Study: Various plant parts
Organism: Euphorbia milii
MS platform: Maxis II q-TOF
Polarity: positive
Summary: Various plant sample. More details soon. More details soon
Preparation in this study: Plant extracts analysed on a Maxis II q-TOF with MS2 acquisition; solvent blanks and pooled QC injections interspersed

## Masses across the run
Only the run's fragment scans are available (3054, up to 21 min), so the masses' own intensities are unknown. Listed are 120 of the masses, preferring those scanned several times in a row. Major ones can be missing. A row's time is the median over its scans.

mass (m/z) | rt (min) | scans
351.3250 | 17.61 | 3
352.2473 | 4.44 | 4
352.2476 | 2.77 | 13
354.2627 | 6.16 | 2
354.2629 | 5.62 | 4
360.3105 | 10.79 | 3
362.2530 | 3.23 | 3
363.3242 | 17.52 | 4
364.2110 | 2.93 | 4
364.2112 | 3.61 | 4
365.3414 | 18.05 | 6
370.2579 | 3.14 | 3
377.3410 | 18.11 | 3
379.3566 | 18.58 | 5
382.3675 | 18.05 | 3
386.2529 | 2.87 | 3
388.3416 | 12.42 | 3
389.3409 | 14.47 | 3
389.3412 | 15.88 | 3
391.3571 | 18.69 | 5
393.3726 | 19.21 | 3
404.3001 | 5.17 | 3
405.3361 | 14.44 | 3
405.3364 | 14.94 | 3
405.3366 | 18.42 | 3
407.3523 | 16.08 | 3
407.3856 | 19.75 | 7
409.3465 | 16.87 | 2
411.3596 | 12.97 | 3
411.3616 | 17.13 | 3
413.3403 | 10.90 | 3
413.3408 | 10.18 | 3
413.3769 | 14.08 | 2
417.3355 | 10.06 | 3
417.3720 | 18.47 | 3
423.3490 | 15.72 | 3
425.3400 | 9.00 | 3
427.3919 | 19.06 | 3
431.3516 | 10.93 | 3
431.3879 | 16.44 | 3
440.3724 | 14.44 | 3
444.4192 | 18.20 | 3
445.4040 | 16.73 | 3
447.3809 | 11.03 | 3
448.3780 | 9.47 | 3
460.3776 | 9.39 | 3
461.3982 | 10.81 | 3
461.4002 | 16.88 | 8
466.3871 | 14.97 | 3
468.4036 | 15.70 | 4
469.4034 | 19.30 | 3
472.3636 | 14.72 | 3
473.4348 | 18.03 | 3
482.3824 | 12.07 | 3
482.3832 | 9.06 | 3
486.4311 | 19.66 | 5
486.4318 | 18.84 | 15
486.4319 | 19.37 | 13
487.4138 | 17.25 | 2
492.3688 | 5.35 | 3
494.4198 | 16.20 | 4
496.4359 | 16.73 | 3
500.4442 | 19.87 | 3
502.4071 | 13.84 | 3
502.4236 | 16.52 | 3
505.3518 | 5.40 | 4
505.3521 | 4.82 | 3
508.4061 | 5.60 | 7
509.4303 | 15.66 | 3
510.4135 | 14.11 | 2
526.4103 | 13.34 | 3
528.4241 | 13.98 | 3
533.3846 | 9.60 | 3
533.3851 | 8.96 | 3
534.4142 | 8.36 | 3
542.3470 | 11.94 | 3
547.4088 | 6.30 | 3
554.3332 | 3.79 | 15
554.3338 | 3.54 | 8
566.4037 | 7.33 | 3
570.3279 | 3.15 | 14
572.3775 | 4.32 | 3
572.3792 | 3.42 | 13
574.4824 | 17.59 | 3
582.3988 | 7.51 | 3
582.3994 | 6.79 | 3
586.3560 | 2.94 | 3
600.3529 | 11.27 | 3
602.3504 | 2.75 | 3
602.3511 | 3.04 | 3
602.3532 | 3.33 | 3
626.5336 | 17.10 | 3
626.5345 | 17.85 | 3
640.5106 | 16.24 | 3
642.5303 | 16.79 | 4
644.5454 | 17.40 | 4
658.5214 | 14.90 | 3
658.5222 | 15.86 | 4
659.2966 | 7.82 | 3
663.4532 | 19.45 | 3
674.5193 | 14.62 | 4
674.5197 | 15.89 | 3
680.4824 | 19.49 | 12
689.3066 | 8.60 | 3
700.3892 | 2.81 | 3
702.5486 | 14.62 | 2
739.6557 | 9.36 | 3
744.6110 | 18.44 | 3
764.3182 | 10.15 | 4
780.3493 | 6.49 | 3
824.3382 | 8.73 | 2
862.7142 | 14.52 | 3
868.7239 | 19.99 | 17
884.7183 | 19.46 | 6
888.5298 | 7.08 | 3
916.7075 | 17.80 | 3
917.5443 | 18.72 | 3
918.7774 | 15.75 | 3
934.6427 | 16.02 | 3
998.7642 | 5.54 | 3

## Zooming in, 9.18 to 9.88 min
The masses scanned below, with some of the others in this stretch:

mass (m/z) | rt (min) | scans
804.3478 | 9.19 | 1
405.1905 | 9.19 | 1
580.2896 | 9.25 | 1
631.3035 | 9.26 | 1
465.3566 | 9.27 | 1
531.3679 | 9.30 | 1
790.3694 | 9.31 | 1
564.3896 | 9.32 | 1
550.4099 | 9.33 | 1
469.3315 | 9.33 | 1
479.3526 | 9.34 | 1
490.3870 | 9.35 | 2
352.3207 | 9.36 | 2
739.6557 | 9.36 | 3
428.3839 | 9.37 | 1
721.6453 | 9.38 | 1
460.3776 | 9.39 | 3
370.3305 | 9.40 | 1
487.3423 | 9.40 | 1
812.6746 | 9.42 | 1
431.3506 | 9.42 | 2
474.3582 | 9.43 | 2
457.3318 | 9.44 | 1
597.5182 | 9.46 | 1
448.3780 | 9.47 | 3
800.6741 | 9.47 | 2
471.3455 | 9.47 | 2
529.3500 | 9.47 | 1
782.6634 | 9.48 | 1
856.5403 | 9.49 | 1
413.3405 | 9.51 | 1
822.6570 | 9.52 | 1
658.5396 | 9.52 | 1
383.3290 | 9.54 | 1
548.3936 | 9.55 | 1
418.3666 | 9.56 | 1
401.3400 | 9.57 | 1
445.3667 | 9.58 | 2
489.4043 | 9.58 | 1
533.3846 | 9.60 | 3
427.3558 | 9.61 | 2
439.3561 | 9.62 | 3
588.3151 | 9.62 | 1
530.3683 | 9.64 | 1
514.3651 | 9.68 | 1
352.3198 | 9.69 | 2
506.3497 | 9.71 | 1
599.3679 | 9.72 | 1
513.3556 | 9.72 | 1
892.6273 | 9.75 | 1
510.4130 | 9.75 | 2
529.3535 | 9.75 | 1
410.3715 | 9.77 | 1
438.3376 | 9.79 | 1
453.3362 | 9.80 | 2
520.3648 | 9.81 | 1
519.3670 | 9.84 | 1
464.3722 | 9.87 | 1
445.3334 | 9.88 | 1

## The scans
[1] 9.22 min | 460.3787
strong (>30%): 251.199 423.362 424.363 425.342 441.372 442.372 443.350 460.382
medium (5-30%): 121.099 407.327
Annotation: The ion is C29H50NO3+. This scan alone may not settle the call.
Peak assignments:
- 460.382 precursor
- 443.350 C29H47O3+
- 442.372 C29H48NO2+
- 425.342 C29H45O2+
- 407.327 C29H43O+
- 251.199 C16H27O2+

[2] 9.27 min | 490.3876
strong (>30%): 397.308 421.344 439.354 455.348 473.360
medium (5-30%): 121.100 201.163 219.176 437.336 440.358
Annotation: Ion formula probably C30H52NO4+.
Peak assignments:
- 473.360 C30H49O4+
- 455.348 C30H47O3+
- 437.336 C30H45O2+
- 397.308 C27H41O2+
- 219.176 C15H23O+
- 201.163 C15H21+

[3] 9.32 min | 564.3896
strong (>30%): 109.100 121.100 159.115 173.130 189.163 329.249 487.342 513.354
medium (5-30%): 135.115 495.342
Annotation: Ion formula probably C32H54NO7+. This scan alone may not settle the call.
Peak assignments:
- 487.342 C30H47O5+
- 329.249 C22H33O2+
- 189.163 C14H21+
- 173.130 C13H17+
- 159.115 C12H15+
- 135.115 C10H15+
- 109.100 C8H13+

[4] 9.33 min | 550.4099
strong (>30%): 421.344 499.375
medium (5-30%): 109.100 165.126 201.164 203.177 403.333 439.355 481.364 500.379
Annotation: C32H56NO6+; most likely C32H52O6 as [M+NH4]+. No structure assigned.

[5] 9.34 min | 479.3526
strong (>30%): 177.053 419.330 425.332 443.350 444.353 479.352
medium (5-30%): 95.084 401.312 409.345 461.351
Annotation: Ion formula probably C30H48NaO3+. This ion alone may not settle the call.

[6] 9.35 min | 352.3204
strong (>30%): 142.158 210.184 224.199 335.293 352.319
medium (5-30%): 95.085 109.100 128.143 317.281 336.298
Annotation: The ion is C22H42NO2+.
Peak assignments:
- 352.319 precursor
- 335.293 C22H39O2+
- 317.281 C22H37O+
- 224.199 C14H26NO+
- 210.184 C13H24NO+
- 142.158 C9H20N+
- 128.143 C8H18N+
- 109.100 C8H13+
- 95.085 C7H11+

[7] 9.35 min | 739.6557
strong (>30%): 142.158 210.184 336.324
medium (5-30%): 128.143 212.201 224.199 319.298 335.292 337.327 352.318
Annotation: Fragments with one fitting formula: 142.158 C9H20N+, 128.143 C8H18N+. Tentative formulas, best first: C44H87N2O6+, score 0.20. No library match.

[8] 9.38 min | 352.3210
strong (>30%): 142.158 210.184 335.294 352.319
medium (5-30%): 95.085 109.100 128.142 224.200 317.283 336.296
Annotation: The ion is C22H42NO2+.
Peak assignments:
- 352.319 precursor
- 335.294 C22H39O2+
- 317.283 C22H37O+
- 224.200 C14H26NO+
- 210.184 C13H24NO+
- 142.158 C9H20N+
- 128.142 C8H18N+
- 109.100 C8H13+
- 95.085 C7H11+

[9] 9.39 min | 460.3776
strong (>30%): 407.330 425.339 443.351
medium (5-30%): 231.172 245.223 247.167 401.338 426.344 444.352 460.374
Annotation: C29H50NO3+; most likely C29H46O3 as [M+NH4]+. No structure assigned.
Peak assignments:
- 460.374 precursor
- 443.351 C29H47O3+
- 425.339 C29H45O2+
- 407.330 C29H43O+
- 401.338 C27H45O2+
- 247.167 C16H23O2+
- 245.223 C18H29+
- 231.172 C16H23O+

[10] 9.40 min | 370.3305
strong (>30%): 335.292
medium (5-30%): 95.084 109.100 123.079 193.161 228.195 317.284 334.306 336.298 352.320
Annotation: C22H44NO3+; most likely C22H43NO3 as [M+H]+. No structure assigned.
Peak assignments:
- 352.320 C22H42NO2+
- 335.292 C22H39O2+
- 334.306 C22H40NO+
- 317.284 C22H37O+
- 228.195 C13H26NO2+
- 123.079 C8H11O+
- 109.100 C8H13+
- 95.084 C7H11+

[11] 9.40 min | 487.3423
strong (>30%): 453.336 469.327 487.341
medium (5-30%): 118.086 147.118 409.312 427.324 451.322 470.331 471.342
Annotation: The ion is C30H47O5+.
Peak assignments:
- 487.341 precursor
- 469.327 C30H45O4+
- 451.322 C30H43O3+
- 427.324 C28H43O3+
- 409.312 C28H41O2+
- 147.118 C11H15+

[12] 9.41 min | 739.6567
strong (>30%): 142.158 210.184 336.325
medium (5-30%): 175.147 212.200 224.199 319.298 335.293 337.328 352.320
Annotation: Appears at about the same time as scan 10, and the two masses fit one molecule, C22H43NO3, as [M+H]+ there and [2M+H]+ here. Without that clue: Fragments with one fitting formula: 142.158 C9H20N+. Tentative formulas, best first: C44H87N2O6+, score 0.16. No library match.

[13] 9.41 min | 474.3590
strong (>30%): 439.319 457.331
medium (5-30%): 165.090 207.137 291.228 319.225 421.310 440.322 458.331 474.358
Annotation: C29H48NO4+; most likely C29H44O4 as [M+NH4]+. No structure assigned.
Peak assignments:
- 474.358 precursor
- 458.331 C28H44NO4+
- 457.331 C29H45O4+
- 439.319 C29H43O3+
- 421.310 C29H41O2+
- 319.225 C20H31O3+
- 291.228 C19H31O2+
- 207.137 C13H19O2+
- 165.090 C10H13O2+

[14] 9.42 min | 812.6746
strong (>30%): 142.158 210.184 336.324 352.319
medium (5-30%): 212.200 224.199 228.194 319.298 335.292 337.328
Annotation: Fragments with one fitting formula: 142.158 C9H20N+. Formula: undetermined. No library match.

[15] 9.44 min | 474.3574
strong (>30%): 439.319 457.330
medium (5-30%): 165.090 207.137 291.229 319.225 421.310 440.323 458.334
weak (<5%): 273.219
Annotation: C29H48NO4+; most likely C29H44O4 as [M+NH4]+. No structure assigned.
Peak assignments:
- 457.330 C29H45O4+
- 439.319 C29H43O3+
- 421.310 C29H41O2+
- 319.225 C20H31O3+
- 291.229 C19H31O2+
- 273.219 C19H29O+
- 207.137 C13H19O2+
- 165.090 C10H13O2+

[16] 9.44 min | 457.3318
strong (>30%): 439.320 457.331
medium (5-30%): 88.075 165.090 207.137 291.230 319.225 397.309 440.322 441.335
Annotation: Ion formula probably C29H45O4+.
Peak assignments:
- 457.331 precursor
- 439.320 C29H43O3+
- 397.309 C27H41O2+
- 319.225 C20H31O3+
- 291.230 C19H31O2+
- 207.137 C13H19O2+
- 165.090 C10H13O2+

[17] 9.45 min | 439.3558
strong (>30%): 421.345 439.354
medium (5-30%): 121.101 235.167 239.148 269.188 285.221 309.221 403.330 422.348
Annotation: The ion is C30H47O2+. This scan alone may not settle the call.
Peak assignments:
- 439.354 precursor
- 421.345 C30H45O+
- 403.330 C30H43+
- 309.221 C22H29O+
- 285.221 C20H29O+
- 269.188 C19H25O+
- 235.167 C15H23O2+

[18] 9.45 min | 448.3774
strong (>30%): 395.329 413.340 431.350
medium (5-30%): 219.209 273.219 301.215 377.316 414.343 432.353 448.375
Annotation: The ion is C28H50NO3+.
Peak assignments:
- 448.375 precursor
- 431.350 C28H47O3+
- 413.340 C28H45O2+
- 395.329 C28H43O+
- 377.316 C28H41+
- 273.219 C19H29O+
- 219.209 C16H27+

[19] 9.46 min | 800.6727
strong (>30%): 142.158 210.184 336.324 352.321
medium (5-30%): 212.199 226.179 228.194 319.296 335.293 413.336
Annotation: Fragments with one fitting formula: 142.158 C9H20N+. Formula: undetermined. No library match.

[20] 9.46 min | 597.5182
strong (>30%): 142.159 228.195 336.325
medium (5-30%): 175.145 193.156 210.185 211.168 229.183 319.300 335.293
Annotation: Fragments with one fitting formula: 142.159 C9H20N+. Tentative formulas, best first: C35H69N2O5+, score 0.29. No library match.

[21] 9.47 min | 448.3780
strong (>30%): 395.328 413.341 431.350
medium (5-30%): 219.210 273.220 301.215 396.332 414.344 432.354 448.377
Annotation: The ion is C28H50NO3+.
Peak assignments:
- 448.377 precursor
- 431.350 C28H47O3+
- 413.341 C28H45O2+
- 395.328 C28H43O+
- 273.220 C19H29O+
- 219.210 C16H27+

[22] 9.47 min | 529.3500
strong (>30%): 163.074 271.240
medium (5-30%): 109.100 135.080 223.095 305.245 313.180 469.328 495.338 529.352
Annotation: Ion formula probably C32H49O6+.
Peak assignments:
- 529.352 precursor
- 469.328 C30H45O4+
- 313.180 C20H25O3+
- 305.245 C20H33O2+
- 271.240 C20H31+
- 223.095 C12H15O4+
- 163.074 C10H11O2+
- 135.080 C9H11O+
- 109.100 C8H13+

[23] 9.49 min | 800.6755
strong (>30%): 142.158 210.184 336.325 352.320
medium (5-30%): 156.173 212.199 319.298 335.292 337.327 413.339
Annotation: Fragments with one fitting formula: 156.173 C10H22N+, 142.158 C9H20N+. Formula: undetermined. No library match.

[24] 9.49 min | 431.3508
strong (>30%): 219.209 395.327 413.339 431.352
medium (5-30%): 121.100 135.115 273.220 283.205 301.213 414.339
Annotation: The ion is C28H47O3+.
Possible structures for C28H46O3 [M+H]+ (probability):
- 3beta-Hydroxy-5alpha-cholest-7-ene-4alpha-carboxylate, CC(C)CCCC(C)C1CCC2C3=CCC4C(C(=O)O)C(O)CCC4(C)C3CCC21C 25%
- Parguesterol B, C=C(CCC(C)C1CCC2C3C(CCC12C)C1(C)CCC(O)CC1(O)C3C=O)C(C)C 4%
- something else 71%
Peak assignments:
- 431.352 precursor
- 413.339 C28H45O2+
- 395.327 C28H43O+
- 301.213 C20H29O2+
- 273.220 C19H29O+
- 219.209 C16H27+
- 135.115 C10H15+

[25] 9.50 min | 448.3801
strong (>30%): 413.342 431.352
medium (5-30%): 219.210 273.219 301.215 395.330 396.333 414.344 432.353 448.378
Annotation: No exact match. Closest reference: 24-oxocholesterol (LMST01010133), CC(C)C(=O)CCC(C)C1CCC2C3CC=C4CC(O)CCC4(C)C3CCC12C ([M+NH4]+ 418.3680), shifted by +30.0106 (+CH2O). That gives C28H46O3 ([M+NH4]+). The link is tentative.
Peak assignments:
- 448.378 precursor
- 431.352 C28H47O3+
- 413.342 C28H45O2+
- 395.330 C28H43O+
- 273.219 C19H29O+

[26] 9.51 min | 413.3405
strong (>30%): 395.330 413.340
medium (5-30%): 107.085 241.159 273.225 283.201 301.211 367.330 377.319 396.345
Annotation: Appears at about the same time as scan 25, and the two masses fit one molecule, C28H46O3, as [M+NH4]+ there and [M+H-H2O]+ here. The ion is then C28H45O2+.
Possible structures for C28H44O2 [M+H]+ (probability):
- 1alpha-hydroxyvitamin D2, C=C1C(=CC=C2CCCC3(C)C2CCC3C(C)C=CC(C)C(C)C)CC(O)CC1O 31%
- CC(C)CCCC(C)C1CCC2C3=C(CCC21C)C1(C)CCC2CC1(CC3)C(=O)O2 6%
- something else 63%
Peak assignments:
- 413.340 precursor
- 395.330 C28H43O+
- 377.319 C28H41+
- 241.159 C17H21O+
- 107.085 C8H11+

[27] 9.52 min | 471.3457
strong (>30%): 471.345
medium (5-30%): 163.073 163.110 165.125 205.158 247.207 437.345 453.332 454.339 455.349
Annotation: The ion is C30H47O4+.
Peak assignments:
- 471.345 precursor
- 453.332 C30H45O3+
- 247.207 C17H27O+
- 205.158 C14H21O+
- 163.110 C11H15O+
- 163.073 C10H11O2+

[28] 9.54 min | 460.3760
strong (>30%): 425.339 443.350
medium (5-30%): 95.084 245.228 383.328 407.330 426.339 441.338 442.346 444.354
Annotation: C29H50NO3+; most likely C29H46O3 as [M+NH4]+. No structure assigned.
Peak assignments:
- 443.350 C29H47O3+
- 426.339 C28H44NO2+
- 425.339 C29H45O2+
- 407.330 C29H43O+
- 383.328 C27H43O+
- 245.228 C18H29+
- 95.084 C7H11+

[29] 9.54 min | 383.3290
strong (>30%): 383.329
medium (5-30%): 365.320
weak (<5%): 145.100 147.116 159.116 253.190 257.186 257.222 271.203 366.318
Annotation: The ion is C27H43O+. Class: Steroids and steroid derivatives.
Peak assignments:
- 383.329 precursor
- 365.320 C27H41+
- 271.203 C19H27O+
- 159.116 C12H15+
- 147.116 C11H15+
- 145.100 C11H13+

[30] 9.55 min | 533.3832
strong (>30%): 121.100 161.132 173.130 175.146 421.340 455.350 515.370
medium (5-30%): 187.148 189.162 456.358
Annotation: Ion formula probably C32H53O6+.
Peak assignments:
- 515.370 C32H51O5+
- 455.350 C30H47O3+
- 189.162 C14H21+
- 187.148 C14H19+
- 175.146 C13H19+
- 173.130 C13H17+

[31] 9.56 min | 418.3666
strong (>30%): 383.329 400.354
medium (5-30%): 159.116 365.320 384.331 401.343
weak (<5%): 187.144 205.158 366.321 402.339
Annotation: The ion is C27H48NO2+.
Peak assignments:
- 401.343 C27H45O2+
- 400.354 C27H46NO+
- 383.329 C27H43O+
- 365.320 C27H41+
- 205.158 C14H21O+
- 159.116 C12H15+

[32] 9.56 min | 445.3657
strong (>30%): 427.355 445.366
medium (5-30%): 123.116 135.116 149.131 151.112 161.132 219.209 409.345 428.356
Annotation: Ion formula probably C29H49O3+.
Possible structures for C29H48O3 [M+H]+ (probability):
- C=C1C(=CC=C2CCCC3(C)C2CCC3C(C)CCCC(O)(CC)CC)CC(O)CC1O 13%
- C=C1C(=CC=C2CCCC3(C)C2CCC3C(C)CCCC(C)(C)O)CC(O)C(C)(C)C1O 6%
- something else 81%
Peak assignments:
- 445.366 precursor
- 427.355 C29H47O2+
- 409.345 C29H45O+
- 219.209 C16H27+
- 151.112 C10H15O+
- 135.116 C10H15+
- 123.116 C9H15+

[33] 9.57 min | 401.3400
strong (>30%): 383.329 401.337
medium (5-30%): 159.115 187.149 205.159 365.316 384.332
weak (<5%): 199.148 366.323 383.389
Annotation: C27H45O2+; most likely C27H44O2 as [M+H]+. No structure assigned.
Possible structures for C27H44O2 [M+H]+ (probability):
- alfacalcidol, C=C1C(=CC=C2CCCC3(C)C2CCC3C(C)CCCC(C)C)CC(O)CC1O 36%
- 7-Dehydrocholesterol 5,6-oxide, CC(C)CCCC(C)C1CCC2C3=CC4OC45CC(O)CCC5(C)C3CCC21C 8%
- Cholesta-5,7-diene-1,3-diol, CC(C)CCCC(C)C1CCC2C3=CC=C4CC(O)CC(O)C4(C)C3CCC21C 8%
- cholesta-5,7-dien-3beta,4beta-diol, CC(C)CCCC(C)C1CCC2C3=CC=C4C(O)C(O)CCC4(C)C3CCC21C 5%
- CC(C)CCCC(C)C1CCC2C3=CCC4CC(O)CCC4(C)C34OC4CC21C 5%
- something else 38%
Peak assignments:
- 401.337 precursor
- 383.329 C27H43O+
- 365.316 C27H41+
- 205.159 C14H21O+
- 187.149 C14H19+
- 159.115 C12H15+

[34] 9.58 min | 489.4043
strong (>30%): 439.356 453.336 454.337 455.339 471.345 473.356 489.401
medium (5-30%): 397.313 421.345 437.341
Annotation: The ion is C30H53N2O3+. This ion alone may not settle the call.

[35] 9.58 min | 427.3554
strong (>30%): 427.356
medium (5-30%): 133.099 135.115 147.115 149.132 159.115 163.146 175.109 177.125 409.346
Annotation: The ion is C29H47O2+. Class: Steroids and steroid derivatives.
Possible structures for C29H46O2 [M+H]+ (probability):
- C=C(CCC(C)C1CCC2(C)C3CC(=O)C4CC(O)CCC45CC35CCC12C)C(C)C 6%
- CC=C(CCC(C)C1CCC2C3=C(CCC21C)C1(C)CCC(O)CC1CC3=O)C(C)C 4%
- something else 90%
Peak assignments:
- 427.356 precursor
- 409.346 C29H45O+
- 175.109 C12H15O+
- 163.146 C12H19+
- 159.115 C12H15+
- 147.115 C11H15+
- 135.115 C10H15+

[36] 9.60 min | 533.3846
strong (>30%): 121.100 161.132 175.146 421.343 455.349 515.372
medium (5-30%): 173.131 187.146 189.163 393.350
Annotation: Ion formula probably C32H53O6+.
Peak assignments:
- 515.372 C32H51O5+
- 455.349 C30H47O3+
- 421.343 C30H45O+
- 393.350 C29H45+
- 189.163 C14H21+
- 187.146 C14H19+
- 173.131 C13H17+

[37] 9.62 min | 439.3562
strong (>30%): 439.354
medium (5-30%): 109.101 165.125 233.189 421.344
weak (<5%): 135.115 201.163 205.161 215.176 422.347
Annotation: The ion is C30H47O2+.
Peak assignments:
- 439.354 precursor
- 421.344 C30H45O+
- 233.189 C16H25O+
- 201.163 C15H21+
- 165.125 C11H17O+
- 109.101 C8H13+

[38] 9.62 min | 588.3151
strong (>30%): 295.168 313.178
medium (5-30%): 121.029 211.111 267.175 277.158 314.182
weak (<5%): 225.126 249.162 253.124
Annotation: Ion formula probably C32H46NO9+.
Peak assignments:
- 313.178 C20H25O3+
- 295.168 C20H23O2+
- 277.158 C20H21O+
- 267.175 C19H23O+
- 253.124 C17H17O2+
- 225.126 C16H17O+
- 211.111 C15H15O+
- 121.029 C7H5O2+

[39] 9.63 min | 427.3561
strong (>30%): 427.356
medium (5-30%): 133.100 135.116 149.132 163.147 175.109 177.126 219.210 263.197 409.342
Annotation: The ion is C29H47O2+.
Peak assignments:
- 427.356 precursor
- 409.342 C29H45O+
- 263.197 C17H27O2+
- 219.210 C16H27+
- 177.126 C12H17O+
- 175.109 C12H15O+
- 163.147 C12H19+
- 135.116 C10H15+

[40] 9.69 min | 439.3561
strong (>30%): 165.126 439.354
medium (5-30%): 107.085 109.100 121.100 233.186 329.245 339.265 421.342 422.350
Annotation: The ion is C30H47O2+.
Peak assignments:
- 439.354 precursor
- 421.342 C30H45O+
- 339.265 C24H35O+
- 329.245 C22H33O2+
- 165.126 C11H17O+
- 109.100 C8H13+
- 107.085 C8H11+

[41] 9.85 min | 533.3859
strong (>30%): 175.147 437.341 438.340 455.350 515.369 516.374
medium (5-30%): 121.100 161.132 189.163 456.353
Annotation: Ion formula probably C32H53O6+.
Peak assignments:
- 515.369 C32H51O5+
- 455.350 C30H47O3+
- 437.341 C30H45O2+
- 189.163 C14H21+
- 175.147 C13H19+

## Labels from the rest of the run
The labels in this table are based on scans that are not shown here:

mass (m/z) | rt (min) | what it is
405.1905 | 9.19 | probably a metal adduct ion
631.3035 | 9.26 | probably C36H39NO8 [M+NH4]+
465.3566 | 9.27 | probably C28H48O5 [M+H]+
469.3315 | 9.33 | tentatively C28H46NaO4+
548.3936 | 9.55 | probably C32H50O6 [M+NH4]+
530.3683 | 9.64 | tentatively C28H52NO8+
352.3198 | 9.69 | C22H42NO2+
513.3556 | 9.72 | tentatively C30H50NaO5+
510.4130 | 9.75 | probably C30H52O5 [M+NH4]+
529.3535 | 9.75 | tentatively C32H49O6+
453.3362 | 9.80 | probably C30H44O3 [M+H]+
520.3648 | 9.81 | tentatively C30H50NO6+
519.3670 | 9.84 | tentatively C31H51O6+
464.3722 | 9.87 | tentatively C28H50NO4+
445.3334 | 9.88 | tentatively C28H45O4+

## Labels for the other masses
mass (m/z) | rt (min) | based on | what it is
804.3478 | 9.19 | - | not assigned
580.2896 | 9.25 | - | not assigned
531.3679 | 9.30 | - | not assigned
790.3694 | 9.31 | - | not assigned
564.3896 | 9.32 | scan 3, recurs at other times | tentatively C32H54NO7+ (perhaps background, or a peak's tail)
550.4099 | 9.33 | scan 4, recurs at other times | probably C32H52O6 [M+NH4]+ (perhaps background, or a peak's tail)
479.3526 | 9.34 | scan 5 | tentatively C30H48NaO3+
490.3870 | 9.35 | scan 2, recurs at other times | tentatively C30H52NO4+ (perhaps background, or a peak's tail)
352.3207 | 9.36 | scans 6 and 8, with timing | probably [M+H-H2O]+ of the molecule that gives 370.3305 (C22H43NO3)
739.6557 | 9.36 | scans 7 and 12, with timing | probably [2M+H]+ of the molecule that gives 370.3305 (C22H43NO3)
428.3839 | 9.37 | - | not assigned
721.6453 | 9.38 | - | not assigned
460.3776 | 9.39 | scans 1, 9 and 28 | probably C29H46O3 [M+NH4]+
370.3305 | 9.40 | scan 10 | probably C22H43NO3 [M+H]+
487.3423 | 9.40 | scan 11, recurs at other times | C30H47O5+ (perhaps background, or a peak's tail)
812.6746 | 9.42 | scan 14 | not assigned
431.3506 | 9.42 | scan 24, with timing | probably [M+H]+ of the molecule that gives 448.3780 (C28H46O3)
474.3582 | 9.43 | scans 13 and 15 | probably C29H44O4 [M+NH4]+
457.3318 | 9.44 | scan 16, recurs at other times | tentatively C29H45O4+ (perhaps background, or a peak's tail)
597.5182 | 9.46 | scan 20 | not assigned
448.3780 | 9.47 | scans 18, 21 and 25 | probably C28H46O3 [M+NH4]+
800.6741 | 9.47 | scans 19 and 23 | not assigned
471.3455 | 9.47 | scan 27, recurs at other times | C30H47O4+ (perhaps background, or a peak's tail)
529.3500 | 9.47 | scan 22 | tentatively C32H49O6+
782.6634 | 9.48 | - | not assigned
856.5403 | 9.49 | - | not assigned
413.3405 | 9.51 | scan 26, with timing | probably [M+H-H2O]+ of the molecule that gives 448.3780 (C28H46O3)
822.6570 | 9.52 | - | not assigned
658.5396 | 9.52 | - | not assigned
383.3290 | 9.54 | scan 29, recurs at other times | C27H43O+ (perhaps background, or a peak's tail)
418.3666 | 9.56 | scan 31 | C27H48NO2+
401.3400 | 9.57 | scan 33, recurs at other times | probably C27H44O2 [M+H]+ (perhaps background, or a peak's tail)
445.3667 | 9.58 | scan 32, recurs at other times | tentatively C29H49O3+ (perhaps background, or a peak's tail)
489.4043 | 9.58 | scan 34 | probably C30H53N2O3+
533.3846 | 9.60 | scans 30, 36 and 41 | tentatively C32H53O6+
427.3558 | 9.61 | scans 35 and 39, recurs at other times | C29H47O2+ (perhaps background, or a peak's tail)
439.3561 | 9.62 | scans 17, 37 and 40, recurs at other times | probably C30H47O2+ (perhaps background, or a peak's tail)
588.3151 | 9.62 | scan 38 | tentatively C32H46NO9+
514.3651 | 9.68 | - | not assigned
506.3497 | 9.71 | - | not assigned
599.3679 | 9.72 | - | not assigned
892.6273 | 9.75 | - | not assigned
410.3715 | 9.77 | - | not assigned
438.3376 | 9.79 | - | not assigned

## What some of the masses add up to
- At 9.40 min, 3 masses probably come from one molecule, C22H43NO3: 370.3305 [M+H]+, 352.3207 [M+H-H2O]+ and 739.6557 [2M+H]+.
- At 9.47 min, 3 masses probably come from one molecule, C28H46O3: 448.3780 [M+NH4]+, 431.3506 [M+H]+ and 413.3405 [M+H-H2O]+.